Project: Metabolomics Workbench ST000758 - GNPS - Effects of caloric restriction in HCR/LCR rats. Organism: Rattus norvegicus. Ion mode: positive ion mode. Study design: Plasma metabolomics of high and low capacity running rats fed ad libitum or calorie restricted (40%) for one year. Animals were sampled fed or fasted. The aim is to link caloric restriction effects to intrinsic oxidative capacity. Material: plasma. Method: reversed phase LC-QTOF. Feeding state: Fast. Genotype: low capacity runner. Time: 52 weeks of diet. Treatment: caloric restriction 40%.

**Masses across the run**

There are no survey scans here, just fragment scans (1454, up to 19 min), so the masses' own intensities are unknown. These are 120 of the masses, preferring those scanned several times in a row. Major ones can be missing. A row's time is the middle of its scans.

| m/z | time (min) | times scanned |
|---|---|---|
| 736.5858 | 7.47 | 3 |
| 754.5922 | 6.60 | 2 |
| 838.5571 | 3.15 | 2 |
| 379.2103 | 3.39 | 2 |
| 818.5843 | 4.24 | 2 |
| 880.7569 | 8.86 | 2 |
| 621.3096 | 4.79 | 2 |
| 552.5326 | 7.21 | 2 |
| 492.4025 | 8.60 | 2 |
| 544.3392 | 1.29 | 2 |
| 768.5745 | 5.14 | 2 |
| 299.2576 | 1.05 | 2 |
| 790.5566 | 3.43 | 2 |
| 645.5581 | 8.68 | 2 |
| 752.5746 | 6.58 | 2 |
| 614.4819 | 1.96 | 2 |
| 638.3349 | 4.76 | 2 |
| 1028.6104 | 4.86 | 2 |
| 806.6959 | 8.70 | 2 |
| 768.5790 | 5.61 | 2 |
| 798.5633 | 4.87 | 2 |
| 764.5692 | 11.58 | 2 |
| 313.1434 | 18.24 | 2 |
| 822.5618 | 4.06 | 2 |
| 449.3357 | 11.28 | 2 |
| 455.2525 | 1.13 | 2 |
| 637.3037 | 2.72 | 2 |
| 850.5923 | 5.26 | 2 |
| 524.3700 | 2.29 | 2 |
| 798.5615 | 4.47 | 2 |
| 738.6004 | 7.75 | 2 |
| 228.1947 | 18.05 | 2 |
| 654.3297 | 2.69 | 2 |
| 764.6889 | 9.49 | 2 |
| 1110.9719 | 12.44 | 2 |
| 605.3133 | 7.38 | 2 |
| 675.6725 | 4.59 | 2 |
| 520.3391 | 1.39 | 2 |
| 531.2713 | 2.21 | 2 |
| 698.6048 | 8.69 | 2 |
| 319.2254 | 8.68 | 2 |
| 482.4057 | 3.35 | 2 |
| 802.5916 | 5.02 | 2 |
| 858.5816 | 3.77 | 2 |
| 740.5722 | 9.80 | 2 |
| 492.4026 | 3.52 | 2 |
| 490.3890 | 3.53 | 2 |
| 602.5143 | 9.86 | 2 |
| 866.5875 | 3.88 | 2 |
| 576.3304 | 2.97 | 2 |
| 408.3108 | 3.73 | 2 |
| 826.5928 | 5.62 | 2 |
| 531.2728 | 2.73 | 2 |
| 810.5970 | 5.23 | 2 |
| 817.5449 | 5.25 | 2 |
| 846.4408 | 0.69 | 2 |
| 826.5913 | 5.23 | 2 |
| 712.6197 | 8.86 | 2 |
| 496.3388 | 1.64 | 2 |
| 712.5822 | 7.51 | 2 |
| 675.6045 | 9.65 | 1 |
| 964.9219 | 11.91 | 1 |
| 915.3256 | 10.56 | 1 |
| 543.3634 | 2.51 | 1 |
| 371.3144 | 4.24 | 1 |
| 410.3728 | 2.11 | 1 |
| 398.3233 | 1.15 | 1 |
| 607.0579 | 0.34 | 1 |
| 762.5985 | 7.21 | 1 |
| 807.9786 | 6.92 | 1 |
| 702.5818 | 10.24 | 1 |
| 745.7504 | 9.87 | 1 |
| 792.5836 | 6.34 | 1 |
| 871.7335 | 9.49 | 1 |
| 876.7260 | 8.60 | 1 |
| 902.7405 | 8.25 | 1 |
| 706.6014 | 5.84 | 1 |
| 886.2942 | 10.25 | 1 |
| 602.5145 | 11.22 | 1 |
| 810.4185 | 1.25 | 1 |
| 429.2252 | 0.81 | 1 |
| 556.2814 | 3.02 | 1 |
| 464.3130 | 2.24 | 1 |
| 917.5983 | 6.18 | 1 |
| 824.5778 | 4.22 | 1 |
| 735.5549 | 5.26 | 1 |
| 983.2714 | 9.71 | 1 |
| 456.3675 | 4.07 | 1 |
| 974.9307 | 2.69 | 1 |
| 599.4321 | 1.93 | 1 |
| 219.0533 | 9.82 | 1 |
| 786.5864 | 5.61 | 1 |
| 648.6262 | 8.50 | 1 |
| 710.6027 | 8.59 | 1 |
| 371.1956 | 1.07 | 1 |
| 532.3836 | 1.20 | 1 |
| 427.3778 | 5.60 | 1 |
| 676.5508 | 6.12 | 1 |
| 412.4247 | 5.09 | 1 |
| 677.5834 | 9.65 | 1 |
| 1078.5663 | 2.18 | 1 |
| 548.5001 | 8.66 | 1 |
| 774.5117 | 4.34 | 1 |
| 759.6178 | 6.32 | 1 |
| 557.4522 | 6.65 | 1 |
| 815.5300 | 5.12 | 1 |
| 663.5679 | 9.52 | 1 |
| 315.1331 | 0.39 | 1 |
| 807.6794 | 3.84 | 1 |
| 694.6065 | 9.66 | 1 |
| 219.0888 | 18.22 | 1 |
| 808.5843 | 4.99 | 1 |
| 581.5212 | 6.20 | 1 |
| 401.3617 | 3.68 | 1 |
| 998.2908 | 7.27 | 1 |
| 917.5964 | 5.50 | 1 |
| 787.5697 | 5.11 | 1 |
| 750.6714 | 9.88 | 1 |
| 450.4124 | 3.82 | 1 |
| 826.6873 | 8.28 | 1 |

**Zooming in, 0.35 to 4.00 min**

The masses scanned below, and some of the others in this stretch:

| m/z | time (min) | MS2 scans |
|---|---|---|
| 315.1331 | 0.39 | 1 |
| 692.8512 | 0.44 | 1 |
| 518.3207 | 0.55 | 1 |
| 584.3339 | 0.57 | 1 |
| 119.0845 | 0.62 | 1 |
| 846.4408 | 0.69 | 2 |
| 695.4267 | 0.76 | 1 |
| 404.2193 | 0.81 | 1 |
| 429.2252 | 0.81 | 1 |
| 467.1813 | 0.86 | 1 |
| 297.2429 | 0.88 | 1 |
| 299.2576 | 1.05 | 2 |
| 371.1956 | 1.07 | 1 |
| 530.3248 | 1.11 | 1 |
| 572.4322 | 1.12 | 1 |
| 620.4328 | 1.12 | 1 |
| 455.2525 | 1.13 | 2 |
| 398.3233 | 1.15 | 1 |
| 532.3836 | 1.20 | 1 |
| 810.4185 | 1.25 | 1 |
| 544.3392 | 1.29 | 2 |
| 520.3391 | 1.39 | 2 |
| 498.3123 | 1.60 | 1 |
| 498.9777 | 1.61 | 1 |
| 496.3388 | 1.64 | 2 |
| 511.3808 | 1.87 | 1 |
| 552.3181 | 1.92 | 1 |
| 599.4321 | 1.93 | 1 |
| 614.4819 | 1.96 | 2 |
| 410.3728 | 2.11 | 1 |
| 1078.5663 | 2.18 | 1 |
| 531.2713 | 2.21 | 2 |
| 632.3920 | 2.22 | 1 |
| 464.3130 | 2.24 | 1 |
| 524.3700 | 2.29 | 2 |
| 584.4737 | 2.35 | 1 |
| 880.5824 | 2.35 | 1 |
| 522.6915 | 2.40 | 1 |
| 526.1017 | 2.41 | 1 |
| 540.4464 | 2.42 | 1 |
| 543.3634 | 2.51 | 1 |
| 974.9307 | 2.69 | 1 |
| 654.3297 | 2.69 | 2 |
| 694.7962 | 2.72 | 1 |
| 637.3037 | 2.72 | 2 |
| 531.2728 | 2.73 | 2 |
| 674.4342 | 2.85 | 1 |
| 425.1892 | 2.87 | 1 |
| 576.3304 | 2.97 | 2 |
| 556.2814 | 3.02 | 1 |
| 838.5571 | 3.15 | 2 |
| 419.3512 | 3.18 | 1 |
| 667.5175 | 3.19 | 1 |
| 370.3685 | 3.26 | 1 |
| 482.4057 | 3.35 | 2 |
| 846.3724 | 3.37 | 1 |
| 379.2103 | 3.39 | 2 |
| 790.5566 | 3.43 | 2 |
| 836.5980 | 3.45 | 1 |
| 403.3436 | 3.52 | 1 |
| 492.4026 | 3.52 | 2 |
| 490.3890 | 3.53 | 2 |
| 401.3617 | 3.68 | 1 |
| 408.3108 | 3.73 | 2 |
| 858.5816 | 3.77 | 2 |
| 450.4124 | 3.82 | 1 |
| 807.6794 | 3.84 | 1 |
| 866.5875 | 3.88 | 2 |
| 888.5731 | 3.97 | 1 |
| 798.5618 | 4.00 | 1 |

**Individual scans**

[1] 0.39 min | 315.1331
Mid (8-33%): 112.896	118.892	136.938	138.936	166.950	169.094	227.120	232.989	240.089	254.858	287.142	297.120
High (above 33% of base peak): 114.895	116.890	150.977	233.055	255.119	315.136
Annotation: Best ion formula, uncertain: C17H19N2O4+. The call may need more than this one scan.

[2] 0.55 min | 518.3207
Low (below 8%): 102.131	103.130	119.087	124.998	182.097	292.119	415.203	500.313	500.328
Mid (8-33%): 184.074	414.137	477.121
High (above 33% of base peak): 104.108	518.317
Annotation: LPC 18:3, C26H48NO7P, [M+H]+; lysophosphatidylcholine by its class-specific fragments.
Assigned peaks:
  104.108 = C5H14NO+
  182.097 = C13H12N+
  184.074 = C5H15NO4P+
  500.313 = C26H47NO6P+ (loss of H2O)

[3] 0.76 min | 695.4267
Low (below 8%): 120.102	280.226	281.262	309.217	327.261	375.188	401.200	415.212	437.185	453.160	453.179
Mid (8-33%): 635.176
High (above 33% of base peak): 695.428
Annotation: Best ion formula, uncertain: C33H68KO12+. Another ion of the same compound would help confirm this.

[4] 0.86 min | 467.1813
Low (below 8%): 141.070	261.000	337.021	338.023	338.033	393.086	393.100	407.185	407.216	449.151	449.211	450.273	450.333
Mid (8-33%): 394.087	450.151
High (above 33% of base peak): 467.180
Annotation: Best ion formula, uncertain: C25H32KO6+. Another ion of the same compound would help confirm this.

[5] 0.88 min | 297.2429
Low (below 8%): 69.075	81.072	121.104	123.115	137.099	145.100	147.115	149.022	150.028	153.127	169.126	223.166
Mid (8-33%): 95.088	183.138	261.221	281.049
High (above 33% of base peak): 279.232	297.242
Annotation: Ion C18H33O3+, likely [M+H]+ of C18H32O3; structure open.
Assigned peaks:
  145.100 = C11H13+
  147.115 = C11H15+
  153.127 = C10H17O+
  183.138 = C11H19O2+
  261.221 = C18H29O+ (loss of 2 H2O)
  279.232 = C18H31O2+ (loss of H2O)
  297.242 = C18H33O3+ precursor

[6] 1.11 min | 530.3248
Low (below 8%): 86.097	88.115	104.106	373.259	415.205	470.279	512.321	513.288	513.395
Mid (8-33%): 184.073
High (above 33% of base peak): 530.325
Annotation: LPC 19:4, C27H48NO7P, [M+H]+; lysophosphatidylcholine by its class-specific fragments.
Assigned peaks:
  86.097 = C5H12N+
  104.106 = C5H14NO+
  184.073 = C5H15NO4P+
  530.325 = C27H49NO7P+ precursor

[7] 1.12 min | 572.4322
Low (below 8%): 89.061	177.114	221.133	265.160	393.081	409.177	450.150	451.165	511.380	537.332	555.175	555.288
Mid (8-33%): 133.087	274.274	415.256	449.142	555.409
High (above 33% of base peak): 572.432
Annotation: The ion is C28H62NO10+.
Assigned peaks:
  89.061 = C4H9O2+
  133.087 = C6H13O3+
  221.133 = C17H17+
  265.160 = C19H21O+
  274.274 = C16H36NO2+
  415.256 = C18H39O10+
  511.380 = C26H55O9+ (loss of C2H7NO)
  555.409 = C28H59O10+ (loss of NH3)
  572.432 = C28H62NO10+ precursor

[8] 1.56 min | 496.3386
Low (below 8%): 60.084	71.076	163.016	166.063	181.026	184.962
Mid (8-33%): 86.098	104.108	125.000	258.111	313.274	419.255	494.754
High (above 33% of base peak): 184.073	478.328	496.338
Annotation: [M+H]+ of C24H50NO7P. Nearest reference: LPC 16:0; the fit is partial.
Assigned peaks:
  125.000 = C2H6O4P+
  166.063 = C5H13NO3P+
  184.073 = C5H15NO4P+
  313.274 = C19H37O3+
  419.255 = C21H40O6P+
  478.328 = C24H49NO6P+ (loss of H2O)
  496.338 = C24H51NO7P+ precursor

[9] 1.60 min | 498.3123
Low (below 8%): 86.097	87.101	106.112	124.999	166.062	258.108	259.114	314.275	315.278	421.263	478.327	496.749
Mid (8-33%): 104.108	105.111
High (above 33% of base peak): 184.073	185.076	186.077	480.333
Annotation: By mass alone: 104.108 C5H14NO+, 86.097 C5H12N+. Commonly read as 104.108 (choline), though other structures fit. No confident formula. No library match.

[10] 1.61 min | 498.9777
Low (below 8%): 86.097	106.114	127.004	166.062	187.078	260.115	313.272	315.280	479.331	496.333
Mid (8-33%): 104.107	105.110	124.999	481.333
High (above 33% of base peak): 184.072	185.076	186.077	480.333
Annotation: By mass alone: 104.107 C5H14NO+, 86.097 C5H12N+. Commonly read as 104.107 (choline), though other structures fit. No confident formula. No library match.

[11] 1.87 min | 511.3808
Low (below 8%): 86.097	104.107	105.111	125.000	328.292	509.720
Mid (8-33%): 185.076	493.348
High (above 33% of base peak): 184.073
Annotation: Best ion formula, uncertain: C25H56N2O6P+. A better scan would help confirm this.
Assigned peaks:
  104.107 = C5H14NO+
  125.000 = C2H6O4P+
  184.073 = C5H15NO4P+

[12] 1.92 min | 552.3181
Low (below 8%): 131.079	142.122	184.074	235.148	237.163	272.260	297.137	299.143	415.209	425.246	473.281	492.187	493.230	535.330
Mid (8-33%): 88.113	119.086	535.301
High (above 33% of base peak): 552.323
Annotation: By mass alone: 119.086 C9H11+, 88.113 C5H14N+. No confident formula. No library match.

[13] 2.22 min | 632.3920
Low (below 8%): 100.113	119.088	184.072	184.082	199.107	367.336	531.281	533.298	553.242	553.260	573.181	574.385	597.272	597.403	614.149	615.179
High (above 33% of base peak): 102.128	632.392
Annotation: By mass alone: 102.128 C6H16N+, 100.113 C6H14N+. No confident formula. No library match.

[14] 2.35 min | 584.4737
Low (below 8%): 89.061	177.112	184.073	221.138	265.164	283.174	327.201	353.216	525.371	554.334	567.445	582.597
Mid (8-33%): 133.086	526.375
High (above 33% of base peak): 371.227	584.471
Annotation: Tentatively CCCCCCCCCCCCCCOCCOCCOCCOCCOCCOCCOCCOCCO or a related isomer (C30H62O9, [M+NH4]+).
Ranked candidates for C30H62O9 [M+NH4]+:
  39% CCCCCCCCCCCCCCOCCOCCOCCOCCOCCOCCOCCOCCO
  5% CCCCCCCCCCCCC(C)OCCOCCOCCOCCOCCOCCOCCOCCO (in silico)
  56% not listed
Assigned peaks:
  89.061 = C4H9O2+
  133.086 = C6H13O3+
  177.112 = C8H17O4+
  221.138 = C10H21O5+
  327.201 = C14H31O8+
  371.227 = C16H35O9+
  567.445 = C30H63O9+ (loss of NH3)
  584.471 = C30H66NO9+ precursor

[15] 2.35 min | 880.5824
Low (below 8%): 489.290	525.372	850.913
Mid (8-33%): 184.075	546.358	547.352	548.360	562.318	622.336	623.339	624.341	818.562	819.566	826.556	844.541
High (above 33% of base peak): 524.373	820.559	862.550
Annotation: A weak lead: PC 44:10;O, C52H84NO9P, [M+H-H2O]+.
Assigned peaks:
  184.075 = C12H10NO+
  547.352 = C32H52O5P+
  624.341 = C36H51NO6P+
  819.566 = C51H80O6P+ (loss of CH3NO2)
  820.559 = C50H79NO6P+ (loss of C2H4O2)
  826.556 = C52H77NO5P+ (loss of 3 H2O)

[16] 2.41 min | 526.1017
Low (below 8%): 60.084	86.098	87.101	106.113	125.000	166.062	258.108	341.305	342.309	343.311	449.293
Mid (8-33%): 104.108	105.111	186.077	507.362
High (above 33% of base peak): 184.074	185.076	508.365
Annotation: By mass alone: 104.108 C5H14NO+, 86.098 C5H12N+. Commonly read as 104.108 (choline), though other structures fit. No confident formula. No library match.

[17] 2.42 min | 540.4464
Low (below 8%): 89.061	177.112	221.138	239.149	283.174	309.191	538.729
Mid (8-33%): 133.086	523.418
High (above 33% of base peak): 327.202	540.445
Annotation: Ion C28H62NO8+, likely [M+NH4]+ of C28H58O8; structure open.
Ranked candidates for C28H58O8 [M+NH4]+:
  26% CCCCCCCCCCCCCCOCCOCCOCCOCCOCCOCCOCCO
  6% CCCCCCCCCCCCC(C)OCCOCCOCCOCCOCCOCCOCCO (in silico)
  68% not listed
Assigned peaks:
  283.174 = C12H27O7+
  327.202 = C14H31O8+
  523.418 = C28H59O8+ (loss of NH3)
  540.445 = C28H62NO8+ precursor

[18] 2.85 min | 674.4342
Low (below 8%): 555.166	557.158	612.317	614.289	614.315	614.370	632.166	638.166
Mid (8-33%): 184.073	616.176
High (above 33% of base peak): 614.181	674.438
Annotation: Best ion formula, uncertain: C35H65NO9P+. Another ion of the same compound would help confirm this.

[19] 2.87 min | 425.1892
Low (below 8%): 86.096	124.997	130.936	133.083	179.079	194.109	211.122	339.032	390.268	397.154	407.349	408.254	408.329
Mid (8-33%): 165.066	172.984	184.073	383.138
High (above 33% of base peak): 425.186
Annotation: By mass alone: 86.096 C5H12N+. No confident formula. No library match.

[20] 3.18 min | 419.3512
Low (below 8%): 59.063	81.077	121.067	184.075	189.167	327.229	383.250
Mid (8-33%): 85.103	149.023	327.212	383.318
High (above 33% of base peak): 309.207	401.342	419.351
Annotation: Precursor loses H2O to 401.342. By mass alone: 85.103 C6H13+. No confident formula. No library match.

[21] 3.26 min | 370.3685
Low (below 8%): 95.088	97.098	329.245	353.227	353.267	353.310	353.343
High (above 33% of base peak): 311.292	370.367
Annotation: The ion is C23H48NO2+.
Assigned peaks:
  311.292 = C20H39O2+ (loss of C3H9N)
  353.343 = C23H45O2+ (loss of NH3)
  370.367 = C23H48NO2+ precursor

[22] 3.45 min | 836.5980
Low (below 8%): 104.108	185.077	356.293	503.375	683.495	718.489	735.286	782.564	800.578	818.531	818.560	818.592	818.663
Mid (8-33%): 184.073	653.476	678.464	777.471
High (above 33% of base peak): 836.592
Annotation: Precursor loses H2O to 818.592, 2 H2O to 800.578. No confident formula. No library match.

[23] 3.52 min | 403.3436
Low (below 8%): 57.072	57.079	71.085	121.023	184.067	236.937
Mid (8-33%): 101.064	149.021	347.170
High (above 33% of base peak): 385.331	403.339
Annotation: Ion C23H47O5+, likely [M+H]+ of C23H46O5; structure open. A better scan would help confirm this.
Ranked candidates for C23H46O5 [M+H]+:
  16% [3-hydroxy-2,2-bis(hydroxymethyl)propyl] octadecanoate, CCCCCCCCCCCCCCCCCC(=O)OCC(CO)(CO)CO
  5% CC(CCC(C(=O)OCC(CO)(CO)CO)C(C)CC(C)(C)C)CC(C)(C)C
  79% not listed
Assigned peaks:
  71.085 = C5H11+
  385.331 = C23H45O4+ (loss of H2O)
  403.339 = C23H47O5+ precursor

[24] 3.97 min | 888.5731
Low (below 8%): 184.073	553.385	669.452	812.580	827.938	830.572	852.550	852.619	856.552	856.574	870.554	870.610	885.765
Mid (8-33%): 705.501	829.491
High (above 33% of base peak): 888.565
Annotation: Ion C48H84NNaO10P+, likely [M+Na]+ of C48H84NO10P; structure open.

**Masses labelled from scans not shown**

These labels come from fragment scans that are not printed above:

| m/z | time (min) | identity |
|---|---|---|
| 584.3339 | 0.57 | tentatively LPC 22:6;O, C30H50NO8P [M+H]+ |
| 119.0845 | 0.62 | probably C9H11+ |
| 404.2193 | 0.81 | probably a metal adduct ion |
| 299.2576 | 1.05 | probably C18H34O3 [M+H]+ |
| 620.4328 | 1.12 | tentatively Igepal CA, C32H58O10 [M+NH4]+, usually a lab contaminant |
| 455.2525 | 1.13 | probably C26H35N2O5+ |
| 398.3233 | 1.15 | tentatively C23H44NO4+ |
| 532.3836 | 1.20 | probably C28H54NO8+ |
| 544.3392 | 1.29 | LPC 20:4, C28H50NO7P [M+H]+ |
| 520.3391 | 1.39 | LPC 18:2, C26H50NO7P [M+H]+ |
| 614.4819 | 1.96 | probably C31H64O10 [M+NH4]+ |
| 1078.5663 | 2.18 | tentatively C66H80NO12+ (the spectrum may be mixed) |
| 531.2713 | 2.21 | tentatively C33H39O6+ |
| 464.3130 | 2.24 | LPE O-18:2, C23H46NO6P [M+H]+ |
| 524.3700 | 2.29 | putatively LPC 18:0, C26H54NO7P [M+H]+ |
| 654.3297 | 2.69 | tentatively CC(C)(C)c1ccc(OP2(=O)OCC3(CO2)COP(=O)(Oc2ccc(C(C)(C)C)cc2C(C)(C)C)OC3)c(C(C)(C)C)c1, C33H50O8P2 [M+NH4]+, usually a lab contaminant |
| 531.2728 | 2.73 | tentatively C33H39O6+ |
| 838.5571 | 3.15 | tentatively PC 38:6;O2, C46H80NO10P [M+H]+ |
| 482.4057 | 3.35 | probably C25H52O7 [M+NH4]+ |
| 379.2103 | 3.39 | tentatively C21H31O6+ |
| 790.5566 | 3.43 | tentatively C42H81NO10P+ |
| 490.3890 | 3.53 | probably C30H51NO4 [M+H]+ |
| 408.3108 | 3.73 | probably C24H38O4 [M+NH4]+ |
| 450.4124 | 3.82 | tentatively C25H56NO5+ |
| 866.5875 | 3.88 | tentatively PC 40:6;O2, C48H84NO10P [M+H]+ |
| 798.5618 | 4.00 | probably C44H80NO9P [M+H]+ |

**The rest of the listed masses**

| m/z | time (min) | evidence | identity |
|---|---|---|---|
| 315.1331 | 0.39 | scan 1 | tentatively C17H19N2O4+ |
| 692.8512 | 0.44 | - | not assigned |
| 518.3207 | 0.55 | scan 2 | LPC 18:3, C26H48NO7P [M+H]+ |
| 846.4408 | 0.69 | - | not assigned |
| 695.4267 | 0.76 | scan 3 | tentatively C33H68KO12+ |
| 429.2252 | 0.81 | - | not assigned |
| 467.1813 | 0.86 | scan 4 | tentatively C25H32KO6+ |
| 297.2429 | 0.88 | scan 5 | probably C18H32O3 [M+H]+ |
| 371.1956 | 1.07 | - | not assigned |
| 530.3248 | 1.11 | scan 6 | LPC 19:4, C27H48NO7P [M+H]+ |
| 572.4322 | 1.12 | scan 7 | C28H62NO10+ |
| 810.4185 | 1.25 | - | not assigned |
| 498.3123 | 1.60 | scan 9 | not assigned |
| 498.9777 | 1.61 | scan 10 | not assigned |
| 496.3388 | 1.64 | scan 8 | tentatively LPC 16:0 or an isomer, C24H50NO7P [M+H]+ |
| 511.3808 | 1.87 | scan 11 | tentatively C25H56N2O6P+ |
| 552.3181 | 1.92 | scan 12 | not assigned |
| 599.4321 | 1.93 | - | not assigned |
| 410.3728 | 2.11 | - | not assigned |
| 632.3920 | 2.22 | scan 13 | not assigned |
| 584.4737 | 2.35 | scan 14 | tentatively CCCCCCCCCCCCCCOCCOCCOCCOCCOCCOCCOCCOCCO or an isomer, C30H62O9 [M+NH4]+, usually a lab contaminant |
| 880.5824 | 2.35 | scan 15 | tentatively PC 44:10;O, C52H84NO9P [M+H-H2O]+ |
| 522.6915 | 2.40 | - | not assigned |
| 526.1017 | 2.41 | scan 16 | not assigned |
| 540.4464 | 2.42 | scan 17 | probably C28H58O8 [M+NH4]+, in a PEG-type series, so probably a contaminant |
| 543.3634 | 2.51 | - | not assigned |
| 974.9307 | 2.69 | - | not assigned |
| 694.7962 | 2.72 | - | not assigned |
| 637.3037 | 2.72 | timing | probably [M+H]+ of the molecule that gives 654.3297 (C33H50O8P2), usually a lab contaminant |
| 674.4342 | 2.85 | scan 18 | tentatively C35H65NO9P+ |
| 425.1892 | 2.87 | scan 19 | not assigned |
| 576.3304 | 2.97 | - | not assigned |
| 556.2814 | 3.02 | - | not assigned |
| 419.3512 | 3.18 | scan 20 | not assigned |
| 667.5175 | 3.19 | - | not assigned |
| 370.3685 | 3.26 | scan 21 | C23H48NO2+ |
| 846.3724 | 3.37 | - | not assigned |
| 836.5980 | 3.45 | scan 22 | not assigned |
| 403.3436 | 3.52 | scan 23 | probably C23H46O5 [M+H]+ |
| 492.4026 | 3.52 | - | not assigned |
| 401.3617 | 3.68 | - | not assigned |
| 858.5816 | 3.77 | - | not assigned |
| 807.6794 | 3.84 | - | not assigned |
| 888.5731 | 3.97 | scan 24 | probably C48H84NO10P [M+Na]+ |

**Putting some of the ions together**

- At 2.69 min, 2 masses probably come from one molecule, tentatively CC(C)(C)c1ccc(OP2(=O)OCC3(CO2)COP(=O)(Oc2ccc(C(C)(C)C)cc2C(C)(C)C)OC3)c(C(C)(C)C)c1 (C33H50O8P2), usually a lab contaminant: 654.3297 [M+NH4]+ and 637.3037 [M+H]+.